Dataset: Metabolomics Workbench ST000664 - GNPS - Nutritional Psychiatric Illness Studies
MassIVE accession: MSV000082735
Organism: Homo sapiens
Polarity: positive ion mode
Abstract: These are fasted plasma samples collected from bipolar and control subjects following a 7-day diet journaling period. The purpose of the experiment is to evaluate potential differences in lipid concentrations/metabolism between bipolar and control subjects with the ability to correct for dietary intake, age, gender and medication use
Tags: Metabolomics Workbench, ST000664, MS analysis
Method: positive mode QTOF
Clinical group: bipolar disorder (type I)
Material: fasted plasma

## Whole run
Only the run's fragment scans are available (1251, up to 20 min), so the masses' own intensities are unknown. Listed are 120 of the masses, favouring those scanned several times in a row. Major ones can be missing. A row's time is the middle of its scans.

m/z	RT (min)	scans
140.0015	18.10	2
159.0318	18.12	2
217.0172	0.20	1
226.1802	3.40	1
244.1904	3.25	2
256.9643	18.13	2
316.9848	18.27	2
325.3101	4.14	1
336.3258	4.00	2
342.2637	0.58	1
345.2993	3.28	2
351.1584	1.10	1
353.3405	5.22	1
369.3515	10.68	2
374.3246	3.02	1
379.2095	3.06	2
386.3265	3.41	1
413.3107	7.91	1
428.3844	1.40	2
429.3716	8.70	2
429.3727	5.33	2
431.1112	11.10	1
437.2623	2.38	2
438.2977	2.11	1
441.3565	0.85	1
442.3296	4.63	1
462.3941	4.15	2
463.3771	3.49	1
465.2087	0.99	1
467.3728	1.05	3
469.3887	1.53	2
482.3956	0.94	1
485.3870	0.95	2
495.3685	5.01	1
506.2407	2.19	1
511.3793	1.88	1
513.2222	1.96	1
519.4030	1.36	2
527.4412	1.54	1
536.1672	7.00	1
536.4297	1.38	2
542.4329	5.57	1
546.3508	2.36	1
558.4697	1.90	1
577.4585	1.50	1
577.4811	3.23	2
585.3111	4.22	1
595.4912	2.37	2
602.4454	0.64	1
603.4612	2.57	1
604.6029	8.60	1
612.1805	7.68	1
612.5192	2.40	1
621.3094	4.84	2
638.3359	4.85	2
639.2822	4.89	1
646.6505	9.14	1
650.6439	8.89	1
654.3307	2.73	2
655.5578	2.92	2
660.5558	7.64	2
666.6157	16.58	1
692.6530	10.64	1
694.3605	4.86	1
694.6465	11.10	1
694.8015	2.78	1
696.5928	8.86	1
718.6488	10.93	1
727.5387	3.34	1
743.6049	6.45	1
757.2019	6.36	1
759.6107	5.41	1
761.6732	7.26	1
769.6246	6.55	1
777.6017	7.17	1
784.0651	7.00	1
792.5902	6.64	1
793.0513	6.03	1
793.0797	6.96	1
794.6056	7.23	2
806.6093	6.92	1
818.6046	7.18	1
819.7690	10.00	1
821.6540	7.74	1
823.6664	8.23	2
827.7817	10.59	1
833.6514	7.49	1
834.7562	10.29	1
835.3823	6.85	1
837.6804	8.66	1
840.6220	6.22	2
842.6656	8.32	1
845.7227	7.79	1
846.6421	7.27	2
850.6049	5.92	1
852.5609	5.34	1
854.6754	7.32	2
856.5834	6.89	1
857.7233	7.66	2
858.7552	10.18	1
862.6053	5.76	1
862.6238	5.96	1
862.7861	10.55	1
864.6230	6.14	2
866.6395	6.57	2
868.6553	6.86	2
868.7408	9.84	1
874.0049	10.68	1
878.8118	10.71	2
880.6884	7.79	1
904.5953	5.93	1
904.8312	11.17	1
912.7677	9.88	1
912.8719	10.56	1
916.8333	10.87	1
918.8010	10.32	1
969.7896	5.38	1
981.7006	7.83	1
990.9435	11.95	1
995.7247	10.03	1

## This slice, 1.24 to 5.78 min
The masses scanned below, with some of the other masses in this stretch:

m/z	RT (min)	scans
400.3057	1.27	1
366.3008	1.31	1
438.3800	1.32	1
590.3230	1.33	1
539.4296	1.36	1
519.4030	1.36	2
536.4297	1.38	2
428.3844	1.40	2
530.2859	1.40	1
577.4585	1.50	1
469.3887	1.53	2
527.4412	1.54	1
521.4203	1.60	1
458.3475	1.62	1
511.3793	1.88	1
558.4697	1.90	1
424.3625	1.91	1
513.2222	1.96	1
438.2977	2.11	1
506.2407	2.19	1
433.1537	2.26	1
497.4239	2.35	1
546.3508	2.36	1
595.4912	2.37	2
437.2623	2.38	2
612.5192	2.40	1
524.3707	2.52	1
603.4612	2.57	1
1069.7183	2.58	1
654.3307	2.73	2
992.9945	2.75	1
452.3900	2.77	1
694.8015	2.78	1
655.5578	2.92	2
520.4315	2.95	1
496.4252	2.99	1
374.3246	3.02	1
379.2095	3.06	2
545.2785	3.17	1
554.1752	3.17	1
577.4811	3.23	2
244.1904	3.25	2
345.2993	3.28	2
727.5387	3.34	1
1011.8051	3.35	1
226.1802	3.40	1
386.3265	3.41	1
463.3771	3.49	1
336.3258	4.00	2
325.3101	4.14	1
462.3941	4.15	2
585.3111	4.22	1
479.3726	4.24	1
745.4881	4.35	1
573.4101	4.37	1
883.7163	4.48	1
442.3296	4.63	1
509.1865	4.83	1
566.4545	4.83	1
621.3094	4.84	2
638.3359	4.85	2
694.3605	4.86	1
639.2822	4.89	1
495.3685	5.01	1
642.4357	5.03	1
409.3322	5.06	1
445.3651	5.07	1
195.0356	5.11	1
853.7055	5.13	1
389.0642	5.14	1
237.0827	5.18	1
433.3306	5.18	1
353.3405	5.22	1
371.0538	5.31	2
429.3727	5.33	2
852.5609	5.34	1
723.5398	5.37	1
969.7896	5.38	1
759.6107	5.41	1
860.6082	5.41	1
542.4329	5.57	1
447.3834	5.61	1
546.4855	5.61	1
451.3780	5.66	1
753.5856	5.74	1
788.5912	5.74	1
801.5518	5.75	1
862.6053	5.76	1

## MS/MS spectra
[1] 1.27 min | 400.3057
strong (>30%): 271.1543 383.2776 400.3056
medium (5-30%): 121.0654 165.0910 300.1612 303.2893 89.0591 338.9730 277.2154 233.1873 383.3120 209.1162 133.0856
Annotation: Tentatively Triton X-45(n=4), CC(C)(C)CC(C)(C)c1ccc(OCCOCCOCCOCCO)cc1 (C22H38O5, [M+NH4]+). A better scan would help confirm this. Confidence 0.55.
Peaks: 121.0654 = C8H9O+; 165.0910 = C10H13O2+; 271.1543 = C14H23O5+; 303.2893 = C18H39O3+; 400.3056 = precursor
Possible structures for C22H38O5 [M+NH4]+ (probability): Triton X-45(n=4), CC(C)(C)CC(C)(C)c1ccc(OCCOCCOCCOCCO)cc1 (0.55); CCCCCC(C)(C)c1ccc(OCCOCCOCCOCCO)cc1 (0.03); not listed (0.42)

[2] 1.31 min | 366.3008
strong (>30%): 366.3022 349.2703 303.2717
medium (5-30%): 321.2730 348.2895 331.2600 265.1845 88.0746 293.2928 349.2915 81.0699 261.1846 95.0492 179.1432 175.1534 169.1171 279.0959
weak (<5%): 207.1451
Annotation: Composition C22H40NO3+; not identified further.

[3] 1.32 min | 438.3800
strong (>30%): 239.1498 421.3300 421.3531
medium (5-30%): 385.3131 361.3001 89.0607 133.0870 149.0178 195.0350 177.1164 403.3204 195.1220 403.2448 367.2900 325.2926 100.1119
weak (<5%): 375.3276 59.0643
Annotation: Precursor loses NH3 to 421.3531. By mass alone: 133.0870 C6H13O3+, 100.1119 C6H14N+, 89.0607 C4H9O2+.

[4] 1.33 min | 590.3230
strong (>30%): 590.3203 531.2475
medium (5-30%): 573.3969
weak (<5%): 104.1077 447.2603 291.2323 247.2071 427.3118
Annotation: Likely the lipid LPC 22:6 (C30H50NO7P, [M+Na]+). Confidence 0.72.
Peaks: 104.1077 = C5H14NO+; 247.2071 = C17H27O+; 291.2323 = C19H31O2+; 531.2475 = C27H41NaO7P+; 590.3203 = precursor

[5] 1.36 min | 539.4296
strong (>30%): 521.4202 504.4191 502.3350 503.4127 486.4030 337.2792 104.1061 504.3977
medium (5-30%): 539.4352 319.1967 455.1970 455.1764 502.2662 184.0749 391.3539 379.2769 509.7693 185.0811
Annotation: Best ion formula, uncertain: C32H59O6+.

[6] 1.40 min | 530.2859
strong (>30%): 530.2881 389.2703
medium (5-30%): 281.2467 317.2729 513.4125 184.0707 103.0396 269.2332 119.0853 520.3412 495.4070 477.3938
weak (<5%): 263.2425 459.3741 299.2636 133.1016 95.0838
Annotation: Best ion formula, uncertain: C26H45NO8P+. A better scan would help confirm this. Confidence 0.69.
Peaks: 103.0396 = C4H7O3+; 119.0853 = C9H11+; 133.1016 = C10H13+; 281.2467 = C18H33O2+; 317.2729 = C21H35NO+•; 389.2703 = C24H37O4+; 530.2881 = precursor

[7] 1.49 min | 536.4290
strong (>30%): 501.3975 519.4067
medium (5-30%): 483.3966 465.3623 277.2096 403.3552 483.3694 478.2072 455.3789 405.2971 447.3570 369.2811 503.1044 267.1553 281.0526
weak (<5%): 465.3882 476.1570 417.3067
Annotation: Best ion formula, uncertain: C32H58NO5+. A better scan would help confirm this. Confidence 0.53.
Peaks: 501.3975 = C32H53O4+; 519.4067 = C32H55O5+

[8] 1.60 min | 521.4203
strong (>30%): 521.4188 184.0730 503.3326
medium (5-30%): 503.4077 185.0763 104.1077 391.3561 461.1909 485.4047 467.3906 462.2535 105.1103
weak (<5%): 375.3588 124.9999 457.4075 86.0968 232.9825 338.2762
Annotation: Precursor loses 3 H2O to 467.3906. By mass alone: 104.1077 C5H14NO+.

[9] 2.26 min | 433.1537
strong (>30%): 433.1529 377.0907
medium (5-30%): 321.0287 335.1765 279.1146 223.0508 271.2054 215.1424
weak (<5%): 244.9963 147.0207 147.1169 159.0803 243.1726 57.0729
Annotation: Precursor loses C4H8 to 377.0907, H3PO4 to 335.1765. By mass alone: 147.1169 C11H15+.

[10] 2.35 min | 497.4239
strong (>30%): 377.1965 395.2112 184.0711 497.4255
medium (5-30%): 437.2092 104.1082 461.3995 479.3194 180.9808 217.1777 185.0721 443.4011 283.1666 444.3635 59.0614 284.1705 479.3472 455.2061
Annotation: By mass alone: 104.1082 C5H14NO+, 59.0614 C2H7N2+.

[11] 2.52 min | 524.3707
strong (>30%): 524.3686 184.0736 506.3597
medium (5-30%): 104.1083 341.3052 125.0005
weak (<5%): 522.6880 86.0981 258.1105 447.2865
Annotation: LPC 18:0, C26H54NO7P, [M+H]+; lysophosphatidylcholine by its class-specific fragments. Branching and the place of the chain on the backbone are not determined.
Peaks: 125.0005 = C2H6O4P+; 184.0736 = C5H15NO4P+; 258.1105 = C8H21NO6P+; 341.3052 = C21H41O3+; 447.2865 = C23H44O6P+; 506.3597 = C26H53NO6P+; 524.3686 = precursor

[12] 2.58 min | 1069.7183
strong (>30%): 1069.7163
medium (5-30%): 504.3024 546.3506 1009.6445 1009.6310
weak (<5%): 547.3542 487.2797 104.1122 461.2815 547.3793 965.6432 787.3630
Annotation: Appears at about the same time as scan 11, and the two masses fit one molecule, C26H54NO7P, as [M+H]+ there and [2M+Na]+ here. So this ion is probably C52H108N2NaO14P2+.

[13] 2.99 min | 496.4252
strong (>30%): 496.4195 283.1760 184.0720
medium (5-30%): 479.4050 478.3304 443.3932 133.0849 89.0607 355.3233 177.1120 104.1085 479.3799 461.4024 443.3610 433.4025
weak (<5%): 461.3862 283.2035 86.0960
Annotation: By mass alone: 89.0607 C4H9O2+, 86.0960 C5H12N+.

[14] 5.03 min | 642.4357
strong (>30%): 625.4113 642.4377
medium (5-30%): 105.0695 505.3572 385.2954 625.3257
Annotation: Best ion formula, uncertain: C38H60NO7+. Confidence 0.51.
Peaks: 105.0695 = C8H9+; 385.2954 = C22H41O5+; 625.4113 = C38H57O7+; 642.4377 = precursor
Possible structures for C38H56O7 [M+NH4]+ (probability): CCCCCCCCCCCCCCCC(=O)OCC(O)C1OC(c2ccc(C)cc2)OC2COC(c3ccc(C)cc3)OC21 (in silico) (0.10); not listed (0.90)

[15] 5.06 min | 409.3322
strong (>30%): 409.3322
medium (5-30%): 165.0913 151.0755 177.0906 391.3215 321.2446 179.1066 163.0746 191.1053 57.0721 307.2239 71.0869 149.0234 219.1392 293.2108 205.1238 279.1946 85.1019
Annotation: Best ion formula, uncertain: C25H45O4+. A better scan would help confirm this. Confidence 0.75.
Peaks: 85.1019 = C6H13+; 151.0755 = C9H11O2+; 165.0913 = C10H13O2+; 177.0906 = C11H13O2+; 179.1066 = C11H15O2+; 205.1238 = C13H17O2+; 219.1392 = C14H19O2+; 279.1946 = C17H27O3+; 293.2108 = C18H29O3+; 321.2446 = C20H33O3+; 391.3215 = C25H43O3+; 409.3322 = precursor

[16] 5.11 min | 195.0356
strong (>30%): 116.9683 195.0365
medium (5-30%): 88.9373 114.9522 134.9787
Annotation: Reads as inorganic or metal-containing ion. Confidence 0.80.

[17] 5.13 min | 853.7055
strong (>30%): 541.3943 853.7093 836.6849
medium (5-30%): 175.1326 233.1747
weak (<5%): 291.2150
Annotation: Best ion formula, uncertain: C58H93O4+. Another ion of the same compound would help confirm this.

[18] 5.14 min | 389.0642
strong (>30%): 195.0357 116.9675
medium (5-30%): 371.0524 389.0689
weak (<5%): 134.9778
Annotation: Possibly a dimer of the ion at 195.0357. Ranked ion formulas (unconfirmed): C17H17F2KN2O2P+, score 0.20.

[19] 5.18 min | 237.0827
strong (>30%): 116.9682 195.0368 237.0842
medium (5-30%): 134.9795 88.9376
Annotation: Reads as inorganic or metal-containing ion. Confidence 0.93.

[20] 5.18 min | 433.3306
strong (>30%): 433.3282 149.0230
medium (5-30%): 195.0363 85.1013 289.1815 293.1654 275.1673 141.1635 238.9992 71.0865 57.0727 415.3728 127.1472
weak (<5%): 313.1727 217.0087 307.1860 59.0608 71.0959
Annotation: By mass alone: 141.1635 C10H21+, 85.1013 C6H13+, 71.0865 C5H11+, 59.0608 C2H7N2+.

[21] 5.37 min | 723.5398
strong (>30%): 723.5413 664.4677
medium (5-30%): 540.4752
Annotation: Tentatively the lipid SM 34:2;O2 (C39H77N2O6P, [M+Na]+). Confidence 0.55.
Peaks: 540.4752 = C34H63NNaO2+; 664.4677 = C36H68NNaO6P+; 723.5413 = precursor

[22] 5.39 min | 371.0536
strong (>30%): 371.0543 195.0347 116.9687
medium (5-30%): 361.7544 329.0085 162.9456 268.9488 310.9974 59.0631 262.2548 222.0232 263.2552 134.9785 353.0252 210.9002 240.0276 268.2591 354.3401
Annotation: Reads as metal adduct ion. A better scan would help confirm this. Confidence 0.73.

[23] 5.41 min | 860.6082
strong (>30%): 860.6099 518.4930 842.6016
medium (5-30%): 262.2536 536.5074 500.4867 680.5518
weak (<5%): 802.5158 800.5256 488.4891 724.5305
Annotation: Tentatively the lipid Hex2Cer 34:2;O2 (C46H85NO13, [M+H]+). Confidence 0.82.
Peaks: 262.2536 = C18H32N+; 500.4867 = C34H62NO+; 518.4930 = C34H64NO2+; 536.5074 = C34H66NO3+; 680.5518 = C40H74NO7+; 842.6016 = C46H84NO12+; 860.6099 = precursor

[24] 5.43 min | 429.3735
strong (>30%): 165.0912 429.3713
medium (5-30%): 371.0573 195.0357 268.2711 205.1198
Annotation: Best ion formula, uncertain: C29H49O2+. Confidence 0.79.
Peaks: 165.0912 = C10H13O2+; 429.3713 = precursor

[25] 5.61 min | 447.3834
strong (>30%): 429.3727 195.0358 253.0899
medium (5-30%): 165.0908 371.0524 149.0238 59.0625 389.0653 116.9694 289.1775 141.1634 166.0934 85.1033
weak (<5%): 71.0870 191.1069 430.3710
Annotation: [M+H]+ of C29H50O3; a weak lead is Tocopherylquinone, CC1=C(C)C(=O)C(CCC(C)(O)CCCC(C)CCCC(C)CCCC(C)C)=C(C)C1=O or something close to it.

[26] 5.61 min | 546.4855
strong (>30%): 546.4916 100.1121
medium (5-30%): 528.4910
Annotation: Ranked ion formulas (unconfirmed): C35H64NO3+, score 0.15. By mass alone: 100.1121 C6H14N+.

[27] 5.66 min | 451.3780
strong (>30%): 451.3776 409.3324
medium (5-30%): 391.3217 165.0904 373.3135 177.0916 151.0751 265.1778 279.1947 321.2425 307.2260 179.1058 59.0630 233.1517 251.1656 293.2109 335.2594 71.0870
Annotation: Precursor loses C3H6 to 409.3324.

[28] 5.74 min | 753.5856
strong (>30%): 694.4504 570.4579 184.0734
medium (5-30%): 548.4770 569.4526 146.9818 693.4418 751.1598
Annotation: Best ion formula, uncertain: C43H82N2O6P+. A better scan would help confirm this.

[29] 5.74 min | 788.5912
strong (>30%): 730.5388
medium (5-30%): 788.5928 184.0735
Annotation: Best ion formula, uncertain: C42H83N3O8P+. Confidence 0.58.
Peaks: 184.0735 = C5H15NO4P+; 730.5388 = C40H77NO8P+; 788.5928 = precursor
Possible structures for C42H82N3O8P [M+H]+ (probability): CCCCCCCCCCCCCCCC(=O)OCC(COP(=O)([O-])OCC[N+](C)(C)C)OC(=O)CCCCCCCCCCCCC1(CCCC)N=N1 (0.14); CCCCCCCCCCCCCCCCCC(=O)OCC(COP(=O)([O-])OCC[N+](C)(C)C)OC(=O)CCCCCCCCCCC1(CCCC)N=N1 (0.05); CCCCCCCCCCCCCCCCCC(=O)OCC(COP(=O)([O-])OCC[N+](C)(C)C)OC(=O)CCCCC1(CCCCCCCCCC)N=N1 (0.03); not listed (0.78)

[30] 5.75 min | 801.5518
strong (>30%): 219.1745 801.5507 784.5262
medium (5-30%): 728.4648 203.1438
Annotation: Tentatively Irganox 3114, CC(C)(C)c1cc(Cn2c(=O)n(Cc3cc(C(C)(C)C)c(O)c(C(C)(C)C)c3)c(=O)n(Cc3cc(C(C)(C)C)c(O)c(C(C)(C)C)c3)c2=O)cc(C(C)(C)C)c1O (C48H69N3O6, [M+NH4]+). Confidence 0.66. Class: Benzene and substituted derivatives.
Peaks: 203.1438 = C14H19O+; 219.1745 = C15H23O+; 728.4648 = C44H62N3O6+; 784.5262 = C48H70N3O6+; 801.5507 = precursor
Possible structures for C48H69N3O6 [M+NH4]+ (probability): Irganox 3114, CC(C)(C)c1cc(Cn2c(=O)n(Cc3cc(C(C)(C)C)c(O)c(C(C)(C)C)c3)c(=O)n(Cc3cc(C(C)(C)C)c(O)c(C(C)(C)C)c3)c2=O)cc(C(C)(C)C)c1O (0.66); not listed (0.34)

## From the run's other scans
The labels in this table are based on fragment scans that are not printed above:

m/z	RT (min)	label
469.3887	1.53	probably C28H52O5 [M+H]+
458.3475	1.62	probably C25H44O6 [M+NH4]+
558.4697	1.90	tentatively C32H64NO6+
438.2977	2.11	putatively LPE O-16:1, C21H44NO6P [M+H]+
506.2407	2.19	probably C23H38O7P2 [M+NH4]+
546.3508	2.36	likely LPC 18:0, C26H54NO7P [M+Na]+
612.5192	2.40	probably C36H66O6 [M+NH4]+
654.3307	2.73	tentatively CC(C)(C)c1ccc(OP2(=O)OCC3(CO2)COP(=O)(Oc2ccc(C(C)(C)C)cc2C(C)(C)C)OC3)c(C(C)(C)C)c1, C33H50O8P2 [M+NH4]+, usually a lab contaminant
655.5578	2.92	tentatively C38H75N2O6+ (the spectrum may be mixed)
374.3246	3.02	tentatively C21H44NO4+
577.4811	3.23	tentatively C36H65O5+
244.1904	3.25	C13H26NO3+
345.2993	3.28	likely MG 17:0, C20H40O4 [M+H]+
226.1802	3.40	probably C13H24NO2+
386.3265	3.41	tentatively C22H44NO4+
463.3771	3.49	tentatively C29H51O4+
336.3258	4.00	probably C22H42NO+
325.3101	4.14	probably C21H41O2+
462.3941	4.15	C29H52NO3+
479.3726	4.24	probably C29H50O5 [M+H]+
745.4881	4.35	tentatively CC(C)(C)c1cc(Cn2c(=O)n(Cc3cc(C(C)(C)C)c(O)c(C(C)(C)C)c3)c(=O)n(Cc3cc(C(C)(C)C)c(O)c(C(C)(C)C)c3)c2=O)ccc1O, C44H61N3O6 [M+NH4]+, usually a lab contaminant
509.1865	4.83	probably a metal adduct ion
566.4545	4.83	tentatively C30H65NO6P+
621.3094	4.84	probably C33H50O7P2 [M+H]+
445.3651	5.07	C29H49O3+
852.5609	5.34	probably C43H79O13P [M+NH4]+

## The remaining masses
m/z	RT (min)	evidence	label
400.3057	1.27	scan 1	tentatively Triton X-45(n=4), C22H38O5 [M+NH4]+, usually a lab contaminant
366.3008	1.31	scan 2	probably C22H40NO3+
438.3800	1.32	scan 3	not assigned
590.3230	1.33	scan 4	likely LPC 22:6, C30H50NO7P [M+Na]+
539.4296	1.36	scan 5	tentatively C32H59O6+
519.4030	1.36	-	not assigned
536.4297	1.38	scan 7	tentatively C32H58NO5+
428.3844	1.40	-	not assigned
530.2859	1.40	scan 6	tentatively C26H45NO8P+
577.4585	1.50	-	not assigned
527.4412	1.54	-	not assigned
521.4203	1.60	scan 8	not assigned
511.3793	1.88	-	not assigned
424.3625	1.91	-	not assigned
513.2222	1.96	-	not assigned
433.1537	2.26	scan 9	not assigned
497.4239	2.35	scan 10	not assigned
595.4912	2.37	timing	probably [M+H]+ of the molecule that gives 612.5192 (C36H66O6)
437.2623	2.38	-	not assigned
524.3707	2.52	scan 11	LPC 18:0, C26H54NO7P [M+H]+
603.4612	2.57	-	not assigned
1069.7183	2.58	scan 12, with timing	probably [2M+Na]+ of the molecule that gives 524.3707 (LPC 18:0)
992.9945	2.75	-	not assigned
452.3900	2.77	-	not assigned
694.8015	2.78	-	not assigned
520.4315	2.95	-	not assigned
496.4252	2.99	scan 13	not assigned
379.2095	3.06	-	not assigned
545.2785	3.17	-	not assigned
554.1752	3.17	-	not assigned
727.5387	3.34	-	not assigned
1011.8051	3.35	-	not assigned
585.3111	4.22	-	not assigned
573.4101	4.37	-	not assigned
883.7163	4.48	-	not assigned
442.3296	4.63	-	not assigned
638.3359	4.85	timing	probably [M+NH4]+ of the molecule that gives 621.3094 (C33H50O7P2)
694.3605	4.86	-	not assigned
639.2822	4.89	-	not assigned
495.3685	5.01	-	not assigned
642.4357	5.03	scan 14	tentatively C38H60NO7+
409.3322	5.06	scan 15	tentatively C25H45O4+
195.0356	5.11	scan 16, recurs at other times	probably an inorganic or metal-containing ion (perhaps background, or a peak's tail)
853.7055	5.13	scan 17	tentatively C58H93O4+
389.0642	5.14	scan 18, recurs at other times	not assigned (perhaps background, or a peak's tail)
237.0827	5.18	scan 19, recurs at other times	probably an inorganic or metal-containing ion (perhaps background, or a peak's tail)
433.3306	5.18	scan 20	not assigned
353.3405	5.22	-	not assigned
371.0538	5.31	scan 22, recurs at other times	probably a metal adduct ion (perhaps background, or a peak's tail)
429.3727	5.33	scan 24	tentatively C29H49O2+
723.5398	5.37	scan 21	tentatively SM 34:2;O2, C39H77N2O6P [M+Na]+
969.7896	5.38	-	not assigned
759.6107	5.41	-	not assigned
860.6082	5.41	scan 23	tentatively Hex2Cer 34:2;O2, C46H85NO13 [M+H]+
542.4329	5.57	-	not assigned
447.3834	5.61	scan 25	tentatively Tocopherylquinone or an isomer, C29H50O3 [M+H]+
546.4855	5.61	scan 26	not assigned
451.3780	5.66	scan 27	not assigned
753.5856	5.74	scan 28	tentatively C43H82N2O6P+
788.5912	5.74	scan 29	tentatively C42H83N3O8P+
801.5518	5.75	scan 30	tentatively Irganox 3114, C48H69N3O6 [M+NH4]+, usually a lab contaminant
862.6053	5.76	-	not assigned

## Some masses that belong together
- At 2.40 min, 2 masses probably come from one molecule, C36H66O6: 612.5192 [M+NH4]+ and 595.4912 [M+H]+.
- At 2.52 min, 2 masses probably come from one molecule, LPC 18:0 (C26H54NO7P): 524.3707 [M+H]+ and 1069.7183 [2M+Na]+.
- At 4.84 min, 2 masses probably come from one molecule, C33H50O7P2: 621.3094 [M+H]+ and 638.3359 [M+NH4]+.